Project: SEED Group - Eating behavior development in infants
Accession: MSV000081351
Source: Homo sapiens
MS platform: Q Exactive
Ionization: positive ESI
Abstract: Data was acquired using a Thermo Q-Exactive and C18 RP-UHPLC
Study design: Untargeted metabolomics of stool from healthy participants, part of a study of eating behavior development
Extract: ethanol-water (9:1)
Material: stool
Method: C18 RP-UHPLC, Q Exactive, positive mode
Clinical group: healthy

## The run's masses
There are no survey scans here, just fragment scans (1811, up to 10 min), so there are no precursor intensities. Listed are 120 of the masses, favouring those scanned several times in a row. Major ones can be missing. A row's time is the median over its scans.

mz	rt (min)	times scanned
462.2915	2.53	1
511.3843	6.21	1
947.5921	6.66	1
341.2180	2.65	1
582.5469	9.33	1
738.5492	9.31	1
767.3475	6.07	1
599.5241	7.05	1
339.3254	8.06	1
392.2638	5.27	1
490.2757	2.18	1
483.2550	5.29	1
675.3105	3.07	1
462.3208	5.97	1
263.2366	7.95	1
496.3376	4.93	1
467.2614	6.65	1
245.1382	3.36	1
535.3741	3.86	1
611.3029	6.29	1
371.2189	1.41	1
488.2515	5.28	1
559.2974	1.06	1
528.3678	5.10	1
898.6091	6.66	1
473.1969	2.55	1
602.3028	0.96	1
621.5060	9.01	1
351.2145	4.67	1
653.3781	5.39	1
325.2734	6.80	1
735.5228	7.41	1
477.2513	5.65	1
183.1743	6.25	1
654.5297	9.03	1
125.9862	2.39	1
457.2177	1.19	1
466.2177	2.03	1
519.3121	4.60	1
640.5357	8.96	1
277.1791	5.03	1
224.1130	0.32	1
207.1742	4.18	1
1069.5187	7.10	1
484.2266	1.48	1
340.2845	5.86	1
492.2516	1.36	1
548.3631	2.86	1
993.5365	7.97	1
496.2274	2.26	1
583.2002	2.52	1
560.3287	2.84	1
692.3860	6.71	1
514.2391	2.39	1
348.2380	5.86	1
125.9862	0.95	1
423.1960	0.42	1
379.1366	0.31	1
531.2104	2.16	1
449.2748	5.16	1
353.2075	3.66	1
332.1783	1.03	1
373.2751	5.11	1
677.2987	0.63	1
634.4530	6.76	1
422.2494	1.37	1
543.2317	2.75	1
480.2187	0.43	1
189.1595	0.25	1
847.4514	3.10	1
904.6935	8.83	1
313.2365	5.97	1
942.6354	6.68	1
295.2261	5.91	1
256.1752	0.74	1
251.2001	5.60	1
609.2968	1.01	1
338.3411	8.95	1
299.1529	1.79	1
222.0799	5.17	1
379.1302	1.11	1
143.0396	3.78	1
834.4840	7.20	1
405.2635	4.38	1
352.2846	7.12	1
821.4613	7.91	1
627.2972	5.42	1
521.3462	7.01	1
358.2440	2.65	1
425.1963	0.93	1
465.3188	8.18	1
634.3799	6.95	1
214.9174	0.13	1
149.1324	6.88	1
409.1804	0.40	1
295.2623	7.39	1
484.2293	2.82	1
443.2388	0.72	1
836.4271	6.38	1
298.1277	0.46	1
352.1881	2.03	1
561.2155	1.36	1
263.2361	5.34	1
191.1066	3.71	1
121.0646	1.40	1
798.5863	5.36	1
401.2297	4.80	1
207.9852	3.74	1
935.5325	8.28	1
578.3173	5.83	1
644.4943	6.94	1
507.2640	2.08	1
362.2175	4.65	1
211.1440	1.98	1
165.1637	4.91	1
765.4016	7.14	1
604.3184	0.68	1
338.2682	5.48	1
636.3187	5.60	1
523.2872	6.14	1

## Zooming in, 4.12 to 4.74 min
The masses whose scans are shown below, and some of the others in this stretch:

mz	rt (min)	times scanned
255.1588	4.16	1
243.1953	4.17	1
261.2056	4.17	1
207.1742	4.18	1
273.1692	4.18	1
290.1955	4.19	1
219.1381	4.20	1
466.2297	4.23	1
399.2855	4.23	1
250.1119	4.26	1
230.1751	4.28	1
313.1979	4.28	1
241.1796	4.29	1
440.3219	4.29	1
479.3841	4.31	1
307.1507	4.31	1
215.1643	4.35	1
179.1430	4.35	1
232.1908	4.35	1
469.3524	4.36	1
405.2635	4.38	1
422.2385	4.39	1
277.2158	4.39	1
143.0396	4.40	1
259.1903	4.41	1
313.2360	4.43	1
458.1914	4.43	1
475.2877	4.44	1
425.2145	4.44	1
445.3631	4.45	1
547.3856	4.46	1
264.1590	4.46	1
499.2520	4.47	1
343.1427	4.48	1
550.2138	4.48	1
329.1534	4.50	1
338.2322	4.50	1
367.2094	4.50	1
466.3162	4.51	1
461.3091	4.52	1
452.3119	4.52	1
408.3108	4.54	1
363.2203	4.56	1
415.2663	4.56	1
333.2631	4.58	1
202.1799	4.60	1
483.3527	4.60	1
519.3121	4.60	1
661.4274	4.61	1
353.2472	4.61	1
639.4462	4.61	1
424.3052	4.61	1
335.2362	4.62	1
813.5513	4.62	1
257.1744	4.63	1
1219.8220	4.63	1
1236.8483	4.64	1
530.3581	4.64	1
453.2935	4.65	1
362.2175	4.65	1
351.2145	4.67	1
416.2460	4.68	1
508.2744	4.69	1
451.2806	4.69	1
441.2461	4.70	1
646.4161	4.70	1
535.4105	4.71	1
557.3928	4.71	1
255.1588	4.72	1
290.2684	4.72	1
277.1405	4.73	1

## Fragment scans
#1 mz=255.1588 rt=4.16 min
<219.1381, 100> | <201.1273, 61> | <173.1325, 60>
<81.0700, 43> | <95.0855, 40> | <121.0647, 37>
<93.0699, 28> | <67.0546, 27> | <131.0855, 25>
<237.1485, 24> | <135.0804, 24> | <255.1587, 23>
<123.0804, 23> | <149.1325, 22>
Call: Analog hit: FA 18:2;O3 | [M+H-H2O]+ | delta -56.0626 | -C4H8. That gives C14H23O4+. The formula is firmer than the structure.
Peak formulas, by exact mass: 67.0546 C5H7+; 81.0700 C6H9+; 93.0699 C7H9+; 95.0855 C7H11+; 121.0647 C8H9O+; 123.0804 C8H11O+; 131.0855 C10H11+; 135.0804 C9H11O+; 149.1325 C11H17+; 173.1325 C13H17+; 201.1273 C14H17O+; 219.1381 C14H19O2+; 237.1485 C14H21O3+; 255.1587 C14H23O4+ precursor

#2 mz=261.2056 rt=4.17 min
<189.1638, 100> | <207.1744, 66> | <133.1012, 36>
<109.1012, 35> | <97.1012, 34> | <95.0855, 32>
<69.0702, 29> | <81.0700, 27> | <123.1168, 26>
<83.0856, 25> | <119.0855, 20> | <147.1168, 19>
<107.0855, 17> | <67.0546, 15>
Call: Ion C14H29O4+, likely [M+H]+ of C14H28O4; structure open.
Peak formulas, by exact mass: 67.0546 C5H7+; 69.0702 C5H9+; 81.0700 C6H9+; 83.0856 C6H11+; 95.0855 C7H11+; 97.1012 C7H13+; 107.0855 C8H11+; 109.1012 C8H13+; 119.0855 C9H11+; 123.1168 C9H15+; 133.1012 C10H13+; 147.1168 C11H15+; 189.1638 C14H21+; 207.1744 C14H23O+

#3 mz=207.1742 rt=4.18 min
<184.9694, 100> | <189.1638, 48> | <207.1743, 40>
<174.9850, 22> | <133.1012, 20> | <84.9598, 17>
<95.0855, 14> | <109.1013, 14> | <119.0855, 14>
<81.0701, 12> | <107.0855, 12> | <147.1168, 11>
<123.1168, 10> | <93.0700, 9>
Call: Composition C14H23O+; not identified further. Possibly formed in the source.
Peak formulas, by exact mass: 81.0701 C6H9+; 93.0700 C7H9+; 95.0855 C7H11+; 107.0855 C8H11+; 109.1013 C8H13+; 119.0855 C9H11+; 123.1168 C9H15+; 133.1012 C10H13+; 147.1168 C11H15+; 189.1638 C14H21+; 207.1743 C14H23O+ precursor

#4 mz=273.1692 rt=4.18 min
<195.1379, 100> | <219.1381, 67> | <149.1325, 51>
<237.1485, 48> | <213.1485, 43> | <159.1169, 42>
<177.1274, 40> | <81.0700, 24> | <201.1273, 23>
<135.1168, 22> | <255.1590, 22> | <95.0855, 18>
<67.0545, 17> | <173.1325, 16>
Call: Ion C14H25O5+, likely [M+H]+ of C14H24O5; structure open.
Peak formulas, by exact mass: 67.0545 C5H7+; 81.0700 C6H9+; 95.0855 C7H11+; 135.1168 C10H15+; 149.1325 C11H17+; 159.1169 C12H15+; 173.1325 C13H17+; 177.1274 C12H17O+; 195.1379 C12H19O2+; 201.1273 C14H17O+; 213.1485 C12H21O3+; 219.1381 C14H19O2+; 237.1485 C14H21O3+; 255.1590 C14H23O4+
Possible structures for C14H24O5 [M+H]+ (probability): 8-[5-(carboxymethyl)oxolan-2-yl]octanoic acid, O=C(O)CCCCCCCC1CCC(CC(=O)O)O1 34%; not listed 66%

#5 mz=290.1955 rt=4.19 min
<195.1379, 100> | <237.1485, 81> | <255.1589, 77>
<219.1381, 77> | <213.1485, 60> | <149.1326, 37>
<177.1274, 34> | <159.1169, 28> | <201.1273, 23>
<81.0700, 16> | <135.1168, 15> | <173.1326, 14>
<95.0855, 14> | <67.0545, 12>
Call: Comes out with scan 4, and the two masses fit one molecule, C14H24O5, as [M+H]+ there and [M+NH4]+ here. The ion is then C14H28NO5+.
Peak formulas, by exact mass: 81.0700 C6H9+; 95.0855 C7H11+; 135.1168 C10H15+; 149.1326 C11H17+; 159.1169 C12H15+; 173.1326 C13H17+; 177.1274 C12H17O+; 195.1379 C12H19O2+; 201.1273 C14H17O+; 213.1485 C12H21O3+; 219.1381 C14H19O2+; 237.1485 C14H21O3+; 255.1589 C14H23O4+

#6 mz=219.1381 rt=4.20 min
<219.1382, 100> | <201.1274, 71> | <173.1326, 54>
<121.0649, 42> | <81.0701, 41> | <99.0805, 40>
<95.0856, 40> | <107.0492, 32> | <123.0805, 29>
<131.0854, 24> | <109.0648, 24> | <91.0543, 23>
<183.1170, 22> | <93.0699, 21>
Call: Precursor loses H2O to 201.1274, 2 H2O to 183.1170, CH2O2 to 173.1326. By mass alone: 173.1326 C13H17+, 131.0854 C10H11+, 123.0805 C8H11O+, 121.0649 C8H9O+, 109.0648 C7H9O+, 107.0492 C7H7O+, 99.0805 C6H11O+, 95.0856 C7H11+, 93.0699 C7H9+, 91.0543 C7H7+, 81.0701 C6H9+.

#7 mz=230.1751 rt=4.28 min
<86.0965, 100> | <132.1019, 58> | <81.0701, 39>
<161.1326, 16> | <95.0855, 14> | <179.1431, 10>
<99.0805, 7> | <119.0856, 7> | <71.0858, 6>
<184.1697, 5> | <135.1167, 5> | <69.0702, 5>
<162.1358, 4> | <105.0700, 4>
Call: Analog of Leu-C9:0 (CCCCCCCCC(=O)NC(CC(C)C)C(=O)O); mass difference -42.0470, -C3H6. Formula C12H23NO3, [M+H]+. Most simply C3H6 fewer (shorter chain), position undetermined. The link is tentative.
Peak formulas, by exact mass: 69.0702 C5H9+; 81.0701 C6H9+; 86.0965 C5H12N+; 95.0855 C7H11+; 99.0805 C6H11O+; 105.0700 C8H9+; 119.0856 C9H11+; 132.1019 C6H14NO2+; 135.1167 C10H15+; 184.1697 C11H22NO+

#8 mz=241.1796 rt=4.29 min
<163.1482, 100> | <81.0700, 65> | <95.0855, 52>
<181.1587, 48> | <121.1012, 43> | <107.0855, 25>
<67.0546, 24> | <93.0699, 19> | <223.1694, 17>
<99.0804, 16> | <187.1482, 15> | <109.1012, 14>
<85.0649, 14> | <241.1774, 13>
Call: Level 3: related to FA 12:1;O, with +C2H2 (+26.0157 Da). Formula C14H24O3, [M+H]+. The link is tentative.
Peak formulas, by exact mass: 67.0546 C5H7+; 81.0700 C6H9+; 85.0649 C5H9O+; 93.0699 C7H9+; 95.0855 C7H11+; 99.0804 C6H11O+; 107.0855 C8H11+; 109.1012 C8H13+; 163.1482 C12H19+; 181.1587 C12H21O+; 187.1482 C14H19+; 223.1694 C14H23O2+; 241.1774 C14H25O3+ precursor

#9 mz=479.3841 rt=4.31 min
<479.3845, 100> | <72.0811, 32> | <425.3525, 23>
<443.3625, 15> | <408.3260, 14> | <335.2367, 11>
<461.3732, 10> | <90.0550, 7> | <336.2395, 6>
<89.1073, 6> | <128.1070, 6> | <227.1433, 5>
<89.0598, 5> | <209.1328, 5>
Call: [M+H]+ of C28H50N2O4. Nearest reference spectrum Putrescine-CA, CC(CCC(=O)NCCCCN)C1CCC2C3C(O)CC4CC(O)CCC4(C)C3CC(O)C12C; the fit is partial, so an isomer is as likely.
Peak formulas, by exact mass: 72.0811 C4H10N+; 89.1073 C4H13N2+; 128.1070 C7H14NO+; 209.1328 C16H17+; 227.1433 C16H19O+; 408.3260 C28H42NO+; 425.3525 C28H45N2O+; 443.3625 C28H47N2O2+; 461.3732 C28H49N2O3+; 479.3845 C28H51N2O4+ precursor

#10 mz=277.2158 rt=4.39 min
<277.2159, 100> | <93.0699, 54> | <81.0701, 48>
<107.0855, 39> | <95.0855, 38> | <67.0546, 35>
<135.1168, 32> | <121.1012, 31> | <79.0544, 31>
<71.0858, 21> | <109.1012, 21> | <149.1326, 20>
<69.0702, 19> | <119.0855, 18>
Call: C18H28O2, seen as [M+H]+: FA 18:4. Compound class: fatty acid.
Peak formulas, by exact mass: 67.0546 C5H7+; 69.0702 C5H9+; 71.0858 C5H11+; 79.0544 C6H7+; 81.0701 C6H9+; 93.0699 C7H9+; 95.0855 C7H11+; 107.0855 C8H11+; 109.1012 C8H13+; 119.0855 C9H11+; 135.1168 C10H15+; 149.1326 C11H17+; 277.2159 C18H29O2+ precursor

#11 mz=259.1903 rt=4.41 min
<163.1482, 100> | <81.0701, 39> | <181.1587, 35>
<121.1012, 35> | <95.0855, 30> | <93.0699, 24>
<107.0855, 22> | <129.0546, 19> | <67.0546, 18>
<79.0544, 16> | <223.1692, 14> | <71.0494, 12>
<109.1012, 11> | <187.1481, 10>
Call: Ion C14H27O4+, likely [M+H]+ of C14H26O4; structure open.
Peak formulas, by exact mass: 67.0546 C5H7+; 71.0494 C4H7O+; 79.0544 C6H7+; 81.0701 C6H9+; 93.0699 C7H9+; 95.0855 C7H11+; 107.0855 C8H11+; 109.1012 C8H13+; 129.0546 C6H9O3+; 163.1482 C12H19+; 181.1587 C12H21O+; 187.1481 C14H19+; 223.1692 C14H23O2+
Possible structures for C14H26O4 [M+H]+ (probability): CCCCCCCCCC(=O)CC(O)CC(=O)O (in silico) 17%; not listed 83%

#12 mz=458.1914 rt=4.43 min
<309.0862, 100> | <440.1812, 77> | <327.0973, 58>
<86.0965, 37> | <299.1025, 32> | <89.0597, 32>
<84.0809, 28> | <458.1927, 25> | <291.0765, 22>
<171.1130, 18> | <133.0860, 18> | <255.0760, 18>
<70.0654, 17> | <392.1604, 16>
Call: Ion C23H28N3O7+, likely [M+H]+ of C23H27N3O7; structure open.
Peak formulas, by exact mass: 70.0654 C4H8N+; 84.0809 C5H10N+; 86.0965 C5H12N+; 89.0597 C4H9O2+; 133.0860 C6H13O3+; 171.1130 C8H15N2O2+; 255.0760 C14H11N2O3+; 299.1025 C16H15N2O4+; 309.0862 C17H13N2O4+; 327.0973 C17H15N2O5+; 392.1604 C22H22N3O4+; 440.1812 C23H26N3O6+; 458.1927 C23H28N3O7+ precursor

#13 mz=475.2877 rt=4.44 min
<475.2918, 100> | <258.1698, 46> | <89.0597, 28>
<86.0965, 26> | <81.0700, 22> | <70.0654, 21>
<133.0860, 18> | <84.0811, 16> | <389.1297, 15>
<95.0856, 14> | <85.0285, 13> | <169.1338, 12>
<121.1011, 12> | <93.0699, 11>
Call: By mass alone: 169.1338 C9H17N2O+, 133.0860 C6H13O3+, 95.0856 C7H11+, 93.0699 C7H9+, 89.0597 C4H9O2+, 86.0965 C5H12N+, 85.0285 C4H5O2+, 84.0811 C5H10N+, 81.0700 C6H9+, 70.0654 C4H8N+.

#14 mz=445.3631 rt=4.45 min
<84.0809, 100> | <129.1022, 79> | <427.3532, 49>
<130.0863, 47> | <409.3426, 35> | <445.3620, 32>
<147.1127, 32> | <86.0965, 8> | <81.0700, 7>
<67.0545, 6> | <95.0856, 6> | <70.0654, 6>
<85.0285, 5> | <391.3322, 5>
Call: Ion C24H49N2O5+, likely [M+H]+ of C24H48N2O5; structure open.
Peak formulas, by exact mass: 67.0545 C5H7+; 70.0654 C4H8N+; 81.0700 C6H9+; 84.0809 C5H10N+; 85.0285 C4H5O2+; 86.0965 C5H12N+; 95.0856 C7H11+; 129.1022 C6H13N2O+; 130.0863 C6H12NO2+; 147.1127 C6H15N2O2+; 391.3322 C24H43N2O2+; 409.3426 C24H45N2O3+; 427.3532 C24H47N2O4+; 445.3620 C24H49N2O5+ precursor
Possible structures for C24H48N2O5 [M+H]+ (probability): CCCCCCCCC(O)C(O)CCCCCCCC(=O)NC(CCCCN)C(=O)O (in silico) 10%; CCCCCCCCCCCCCCC(O)C(O)CC(=O)NC(CCCCN)C(=O)O (in silico) 5%; CC(O)CCCCCCCCCCCCCC(O)CC(=O)NC(CCCCN)C(=O)O (in silico) 4%; not listed 81%

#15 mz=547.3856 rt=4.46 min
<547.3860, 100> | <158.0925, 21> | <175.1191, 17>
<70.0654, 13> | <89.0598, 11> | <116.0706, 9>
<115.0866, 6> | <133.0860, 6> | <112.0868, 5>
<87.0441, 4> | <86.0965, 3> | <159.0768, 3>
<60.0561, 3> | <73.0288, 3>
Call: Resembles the [M+H]+ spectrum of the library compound (CC(CCC(=O)NC(CCCN=C(N)N)C(=O)O)C1CCC2C3CCC4CC(O)CCC4(C)C3CCC12C, m/z 533.4061); the precursor differs by +O -H2. Likely C30H50N4O5, observed as [M+H]+. The scaffold is a hypothesis.
Peak formulas, by exact mass: 70.0654 C4H8N+; 112.0868 C5H10N3+; 115.0866 C5H11N2O+; 116.0706 C5H10NO2+; 158.0925 C6H12N3O2+; 159.0768 C6H11N2O3+; 175.1191 C6H15N4O2+; 547.3860 C30H51N4O5+ precursor

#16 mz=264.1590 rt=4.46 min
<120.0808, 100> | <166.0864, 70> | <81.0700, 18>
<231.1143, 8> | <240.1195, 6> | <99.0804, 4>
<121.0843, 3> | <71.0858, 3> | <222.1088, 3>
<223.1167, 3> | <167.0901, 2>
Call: Ion C15H22NO3+, likely [M+H]+ of C15H21NO3; structure open. Likely class: Carboxylic acids and derivatives.
Peak formulas, by exact mass: 81.0700 C6H9+; 120.0808 C8H10N+; 166.0864 C9H12NO2+
Possible structures for C15H21NO3 [M+H]+ (probability): Phe-C6:0, CCCCCC(=O)NC(Cc1ccccc1)C(=O)O 10%; 2-(4-methylpentanoylamino)-3-phenylpropanoic acid, CC(C)CCC(=O)NC(Cc1ccccc1)C(=O)O 7%; not listed 83%

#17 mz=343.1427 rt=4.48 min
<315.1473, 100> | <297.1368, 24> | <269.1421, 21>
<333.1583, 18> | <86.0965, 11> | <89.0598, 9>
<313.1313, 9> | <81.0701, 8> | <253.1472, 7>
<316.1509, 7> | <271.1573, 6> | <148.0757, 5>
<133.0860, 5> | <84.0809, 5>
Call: Formula candidates: C14H23N4O4S+, score 0.23. Precursor loses CO to 315.1473, CH2O2 to 297.1368, C2H2O3 to 269.1421. By mass alone: 133.0860 C6H13O3+, 89.0598 C4H9O2+, 86.0965 C5H12N+, 84.0809 C5H10N+, 81.0701 C6H9+.

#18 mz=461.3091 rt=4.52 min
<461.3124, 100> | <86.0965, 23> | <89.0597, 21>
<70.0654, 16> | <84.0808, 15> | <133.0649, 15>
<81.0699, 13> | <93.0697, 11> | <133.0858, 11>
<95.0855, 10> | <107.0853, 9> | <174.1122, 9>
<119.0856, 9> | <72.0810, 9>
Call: By mass alone: 133.0858 C6H13O3+, 119.0856 C9H11+, 107.0853 C8H11+, 95.0855 C7H11+, 93.0697 C7H9+, 89.0597 C4H9O2+, 86.0965 C5H12N+, 84.0808 C5H10N+, 81.0699 C6H9+, 72.0810 C4H10N+, 70.0654 C4H8N+.

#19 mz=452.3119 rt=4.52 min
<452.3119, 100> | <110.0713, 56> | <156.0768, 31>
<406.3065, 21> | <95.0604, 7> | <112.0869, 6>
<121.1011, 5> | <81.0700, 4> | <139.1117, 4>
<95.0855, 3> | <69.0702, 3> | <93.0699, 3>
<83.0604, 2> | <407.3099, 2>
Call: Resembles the [M+H]+ spectrum of FA 18:2 amide of histidine (m/z 418.3064); the precursor differs by +H2O2. Likely C24H41N3O5, observed as [M+H]+. Suggests two hydroxyls across a double bond. Treat the relationship as a lead only.
Peak formulas, by exact mass: 81.0700 C6H9+; 83.0604 C4H7N2+; 95.0604 C5H7N2+; 95.0855 C7H11+; 110.0713 C5H8N3+; 112.0869 C5H10N3+; 156.0768 C6H10N3O2+; 406.3065 C23H40N3O3+; 452.3119 C24H42N3O5+ precursor

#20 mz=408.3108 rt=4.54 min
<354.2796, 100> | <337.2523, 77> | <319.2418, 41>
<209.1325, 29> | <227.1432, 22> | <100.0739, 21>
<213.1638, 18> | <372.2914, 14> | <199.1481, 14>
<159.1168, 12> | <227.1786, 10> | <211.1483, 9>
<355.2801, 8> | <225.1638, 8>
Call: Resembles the [M+H]+ spectrum of glycocholic acid (CC(CCC(=O)NCC(=O)O)C1CCC2C3C(O)CC4CC(O)CCC4(C)C3CC(O)C12C, m/z 466.3163); the precursor differs by -C2H2O2. Formula C24H41NO4, [M+H]+. Treat the relationship as a lead only.
Peak formulas, by exact mass: 159.1168 C12H15+; 199.1481 C15H19+; 209.1325 C16H17+; 211.1483 C16H19+; 213.1638 C16H21+; 319.2418 C24H31+; 337.2523 C24H33O+; 354.2796 C24H36NO+; 372.2914 C24H38NO2+

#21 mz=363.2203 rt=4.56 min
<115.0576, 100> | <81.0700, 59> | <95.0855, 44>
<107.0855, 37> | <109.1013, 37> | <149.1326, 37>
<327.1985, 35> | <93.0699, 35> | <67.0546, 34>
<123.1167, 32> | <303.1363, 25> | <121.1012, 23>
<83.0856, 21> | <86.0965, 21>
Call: Ion formula probably C17H32NO7+. The selected precursor is its M+1 isotope peak.

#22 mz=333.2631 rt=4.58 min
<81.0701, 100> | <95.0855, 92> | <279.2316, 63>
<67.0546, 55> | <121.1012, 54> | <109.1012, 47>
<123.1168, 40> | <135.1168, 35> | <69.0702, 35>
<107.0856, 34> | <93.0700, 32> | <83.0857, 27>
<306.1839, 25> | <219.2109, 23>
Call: Ion C18H37O5+, likely [M+H]+ of C18H36O5; structure open. Likely class: Fatty Acyls.
Peak formulas, by exact mass: 67.0546 C5H7+; 69.0702 C5H9+; 81.0701 C6H9+; 83.0857 C6H11+; 93.0700 C7H9+; 95.0855 C7H11+; 107.0856 C8H11+; 109.1012 C8H13+; 123.1168 C9H15+; 135.1168 C10H15+; 219.2109 C16H27+; 279.2316 C18H31O2+
Possible structures for C18H36O5 [M+H]+ (probability): CCCCCC(O)C(O)CC(O)CCCCCCCCC(=O)O (in silico) 5%; 9,10,13-trihydroxystearic acid, CCCCCC(O)CCC(O)C(O)CCCCCCCC(=O)O 4%; 9,12,13-trihydroxyoctadecanoic acid, CCCCCC(O)C(O)CCC(O)CCCCCCCC(=O)O (in silico) 3%; not listed 88%

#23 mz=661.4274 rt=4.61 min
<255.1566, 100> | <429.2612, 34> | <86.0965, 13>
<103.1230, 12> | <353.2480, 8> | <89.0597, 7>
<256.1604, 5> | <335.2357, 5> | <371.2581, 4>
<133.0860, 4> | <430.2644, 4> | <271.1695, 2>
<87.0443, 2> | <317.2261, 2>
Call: Formula candidates: C34H57N6O7+, score 0.09. By mass alone: 103.1230 C5H15N2+, 89.0597 C4H9O2+, 86.0965 C5H12N+.

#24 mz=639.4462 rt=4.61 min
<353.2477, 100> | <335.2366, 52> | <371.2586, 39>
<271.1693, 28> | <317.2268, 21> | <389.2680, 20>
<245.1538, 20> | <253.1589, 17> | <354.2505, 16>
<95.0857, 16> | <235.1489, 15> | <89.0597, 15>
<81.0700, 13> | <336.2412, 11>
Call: By mass alone: 95.0857 C7H11+, 89.0597 C4H9O2+, 81.0700 C6H9+.

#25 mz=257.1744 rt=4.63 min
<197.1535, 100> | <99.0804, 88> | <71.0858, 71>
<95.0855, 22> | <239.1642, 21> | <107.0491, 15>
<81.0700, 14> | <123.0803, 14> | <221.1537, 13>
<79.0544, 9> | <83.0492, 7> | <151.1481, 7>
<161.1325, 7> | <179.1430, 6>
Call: Composition C14H25O4+; not identified further.
Peak formulas, by exact mass: 71.0858 C5H11+; 79.0544 C6H7+; 81.0700 C6H9+; 83.0492 C5H7O+; 95.0855 C7H11+; 99.0804 C6H11O+; 107.0491 C7H7O+; 123.0803 C8H11O+; 151.1481 C11H19+; 161.1325 C12H17+; 179.1430 C12H19O+; 197.1535 C12H21O2+; 221.1537 C14H21O2+; 239.1642 C14H23O3+

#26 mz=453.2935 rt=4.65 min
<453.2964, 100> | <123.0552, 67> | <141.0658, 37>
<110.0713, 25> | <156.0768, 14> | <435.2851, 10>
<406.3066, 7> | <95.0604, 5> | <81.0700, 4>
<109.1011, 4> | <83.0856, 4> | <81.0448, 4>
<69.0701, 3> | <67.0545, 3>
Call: By mass alone: 156.0768 C6H10N3O2+, 141.0658 C6H9N2O2+, 123.0552 C6H7N2O+, 110.0713 C5H8N3+, 109.1011 C8H13+, 95.0604 C5H7N2+, 83.0856 C6H11+, 81.0700 C6H9+, 81.0448 C4H5N2+.

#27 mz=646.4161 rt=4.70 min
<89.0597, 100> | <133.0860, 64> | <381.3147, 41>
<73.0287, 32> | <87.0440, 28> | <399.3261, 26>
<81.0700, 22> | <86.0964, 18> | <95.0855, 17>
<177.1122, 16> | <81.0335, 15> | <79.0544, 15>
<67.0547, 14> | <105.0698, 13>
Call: Ion C33H60NO11+, likely [M+NH4]+ of C33H56O11; structure open. Likely class: Steroids and steroid derivatives.
Peak formulas, by exact mass: 67.0547 C5H7+; 73.0287 C3H5O2+; 79.0544 C6H7+; 81.0335 C5H5O+; 81.0700 C6H9+; 87.0440 C4H7O2+; 89.0597 C4H9O2+; 95.0855 C7H11+; 105.0698 C8H9+; 133.0860 C6H13O3+; 177.1122 C8H17O4+

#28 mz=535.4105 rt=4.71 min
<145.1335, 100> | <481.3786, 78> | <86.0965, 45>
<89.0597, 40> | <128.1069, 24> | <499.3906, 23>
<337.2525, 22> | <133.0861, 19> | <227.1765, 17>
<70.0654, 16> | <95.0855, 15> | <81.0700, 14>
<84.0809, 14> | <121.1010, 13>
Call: Ion C31H55N2O5+, likely [M+H]+ of C31H54N2O5; structure open. Likely class: Steroids and steroid derivatives.
Peak formulas, by exact mass: 70.0654 C4H8N+; 81.0700 C6H9+; 84.0809 C5H10N+; 86.0965 C5H12N+; 95.0855 C7H11+; 128.1069 C7H14NO+; 145.1335 C7H17N2O+; 227.1765 C12H23N2O2+; 481.3786 C31H49N2O2+; 499.3906 C31H51N2O3+

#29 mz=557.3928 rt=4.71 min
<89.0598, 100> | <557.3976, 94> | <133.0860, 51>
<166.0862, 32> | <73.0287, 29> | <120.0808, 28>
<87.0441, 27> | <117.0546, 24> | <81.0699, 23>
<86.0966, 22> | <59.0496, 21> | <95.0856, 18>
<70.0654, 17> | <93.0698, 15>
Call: Comes out with scan 28, and the two masses fit one molecule, C31H54N2O5, as [M+H]+ there and [M+Na]+ here. From this scan alone: By mass alone: 133.0860 C6H13O3+, 120.0808 C8H10N+, 117.0546 C5H9O3+, 95.0856 C7H11+, 93.0698 C7H9+, 89.0598 C4H9O2+, 87.0441 C4H7O2+, 86.0966 C5H12N+, 81.0699 C6H9+, 73.0287 C3H5O2+, 70.0654 C4H8N+, 59.0496 C3H7O+.

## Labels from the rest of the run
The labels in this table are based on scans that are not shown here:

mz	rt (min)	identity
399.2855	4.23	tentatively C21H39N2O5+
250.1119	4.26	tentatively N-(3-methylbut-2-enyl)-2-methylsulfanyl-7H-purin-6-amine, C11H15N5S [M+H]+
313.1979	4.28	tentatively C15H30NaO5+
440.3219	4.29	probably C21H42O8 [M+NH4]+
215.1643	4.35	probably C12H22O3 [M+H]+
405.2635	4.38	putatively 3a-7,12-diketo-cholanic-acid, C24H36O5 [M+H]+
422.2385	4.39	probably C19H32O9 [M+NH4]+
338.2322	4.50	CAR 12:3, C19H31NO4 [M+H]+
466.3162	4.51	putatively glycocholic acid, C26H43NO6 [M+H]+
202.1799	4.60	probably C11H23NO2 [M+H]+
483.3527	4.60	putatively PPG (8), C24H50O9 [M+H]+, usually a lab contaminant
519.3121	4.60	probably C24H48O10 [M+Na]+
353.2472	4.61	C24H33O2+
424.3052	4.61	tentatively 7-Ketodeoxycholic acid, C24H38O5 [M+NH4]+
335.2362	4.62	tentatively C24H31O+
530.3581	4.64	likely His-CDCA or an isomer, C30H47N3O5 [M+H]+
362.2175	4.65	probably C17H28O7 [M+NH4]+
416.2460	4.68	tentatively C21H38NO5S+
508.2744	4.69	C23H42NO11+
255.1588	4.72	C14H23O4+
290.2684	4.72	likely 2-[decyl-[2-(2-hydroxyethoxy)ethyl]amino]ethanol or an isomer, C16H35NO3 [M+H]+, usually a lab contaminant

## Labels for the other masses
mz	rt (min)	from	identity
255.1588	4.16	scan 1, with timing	probably [M+H-H2O]+ of the molecule that gives 273.1692 (C14H24O5)
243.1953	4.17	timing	probably [M+H-H2O]+ of the molecule that gives 261.2056 (C14H28O4)
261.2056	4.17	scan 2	probably C14H28O4 [M+H]+
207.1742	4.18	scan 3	probably C14H23O+
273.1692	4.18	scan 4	probably C14H24O5 [M+H]+
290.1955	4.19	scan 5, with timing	probably [M+NH4]+ of the molecule that gives 273.1692 (C14H24O5)
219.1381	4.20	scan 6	unassigned
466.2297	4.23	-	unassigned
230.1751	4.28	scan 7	probably C12H23NO3 [M+H]+
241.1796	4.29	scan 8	probably C14H24O3 [M+H]+
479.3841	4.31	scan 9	tentatively Putrescine-CA or an isomer, C28H50N2O4 [M+H]+
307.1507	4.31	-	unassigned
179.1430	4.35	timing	probably [M+H-2H2O]+ of the molecule that gives 215.1643 (C12H22O3)
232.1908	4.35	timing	probably [M+NH4]+ of the molecule that gives 215.1643 (C12H22O3)
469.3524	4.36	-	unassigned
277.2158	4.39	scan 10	putatively FA 18:4, C18H28O2 [M+H]+
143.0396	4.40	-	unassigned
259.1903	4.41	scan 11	probably C14H26O4 [M+H]+
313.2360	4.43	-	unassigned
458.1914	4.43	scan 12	probably C23H27N3O7 [M+H]+
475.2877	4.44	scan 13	unassigned
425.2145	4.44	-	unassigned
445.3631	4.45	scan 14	probably C24H48N2O5 [M+H]+
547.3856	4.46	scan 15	probably C30H50N4O5 [M+H]+
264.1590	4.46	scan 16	probably C15H21NO3 [M+H]+
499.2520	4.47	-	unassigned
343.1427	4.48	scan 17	unassigned
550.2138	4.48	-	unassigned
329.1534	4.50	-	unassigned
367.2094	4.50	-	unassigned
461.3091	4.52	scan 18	unassigned
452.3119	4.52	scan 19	probably C24H41N3O5 [M+H]+
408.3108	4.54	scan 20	probably C24H41NO4 [M+H]+
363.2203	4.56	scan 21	perhaps an isotope peak of C17H32NO7+
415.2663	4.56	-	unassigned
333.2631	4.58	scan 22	probably C18H36O5 [M+H]+
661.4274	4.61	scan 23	unassigned
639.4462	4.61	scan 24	unassigned
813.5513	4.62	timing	probably [2M+H]+ of the molecule that gives 424.3052 (tentatively 7-Ketodeoxycholic acid)
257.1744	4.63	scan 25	C14H25O4+
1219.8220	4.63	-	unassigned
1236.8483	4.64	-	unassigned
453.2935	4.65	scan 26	unassigned
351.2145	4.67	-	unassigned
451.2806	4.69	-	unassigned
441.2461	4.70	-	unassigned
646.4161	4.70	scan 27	probably C33H56O11 [M+NH4]+
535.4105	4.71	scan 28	probably C31H54N2O5 [M+H]+
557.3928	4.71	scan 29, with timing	probably [M+Na]+ of the molecule that gives 535.4105 (C31H54N2O5)
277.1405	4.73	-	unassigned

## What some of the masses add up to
- At 4.17 min, 2 masses probably come from one molecule, C14H28O4: 261.2056 [M+H]+ and 243.1953 [M+H-H2O]+.
- At 4.18 min, 3 masses probably come from one molecule, C14H24O5: 273.1692 [M+H]+, 290.1955 [M+NH4]+ and 255.1588 [M+H-H2O]+.
- At 4.35 min, 3 masses probably come from one molecule, C12H22O3: 215.1643 [M+H]+, 232.1908 [M+NH4]+ and 179.1430 [M+H-2H2O]+.
- At 4.61 min, 2 masses probably come from one molecule, tentatively 7-Ketodeoxycholic acid (C24H38O5): 424.3052 [M+NH4]+ and 813.5513 [2M+H]+.
- At 4.71 min, 2 masses probably come from one molecule, C31H54N2O5: 535.4105 [M+H]+ and 557.3928 [M+Na]+.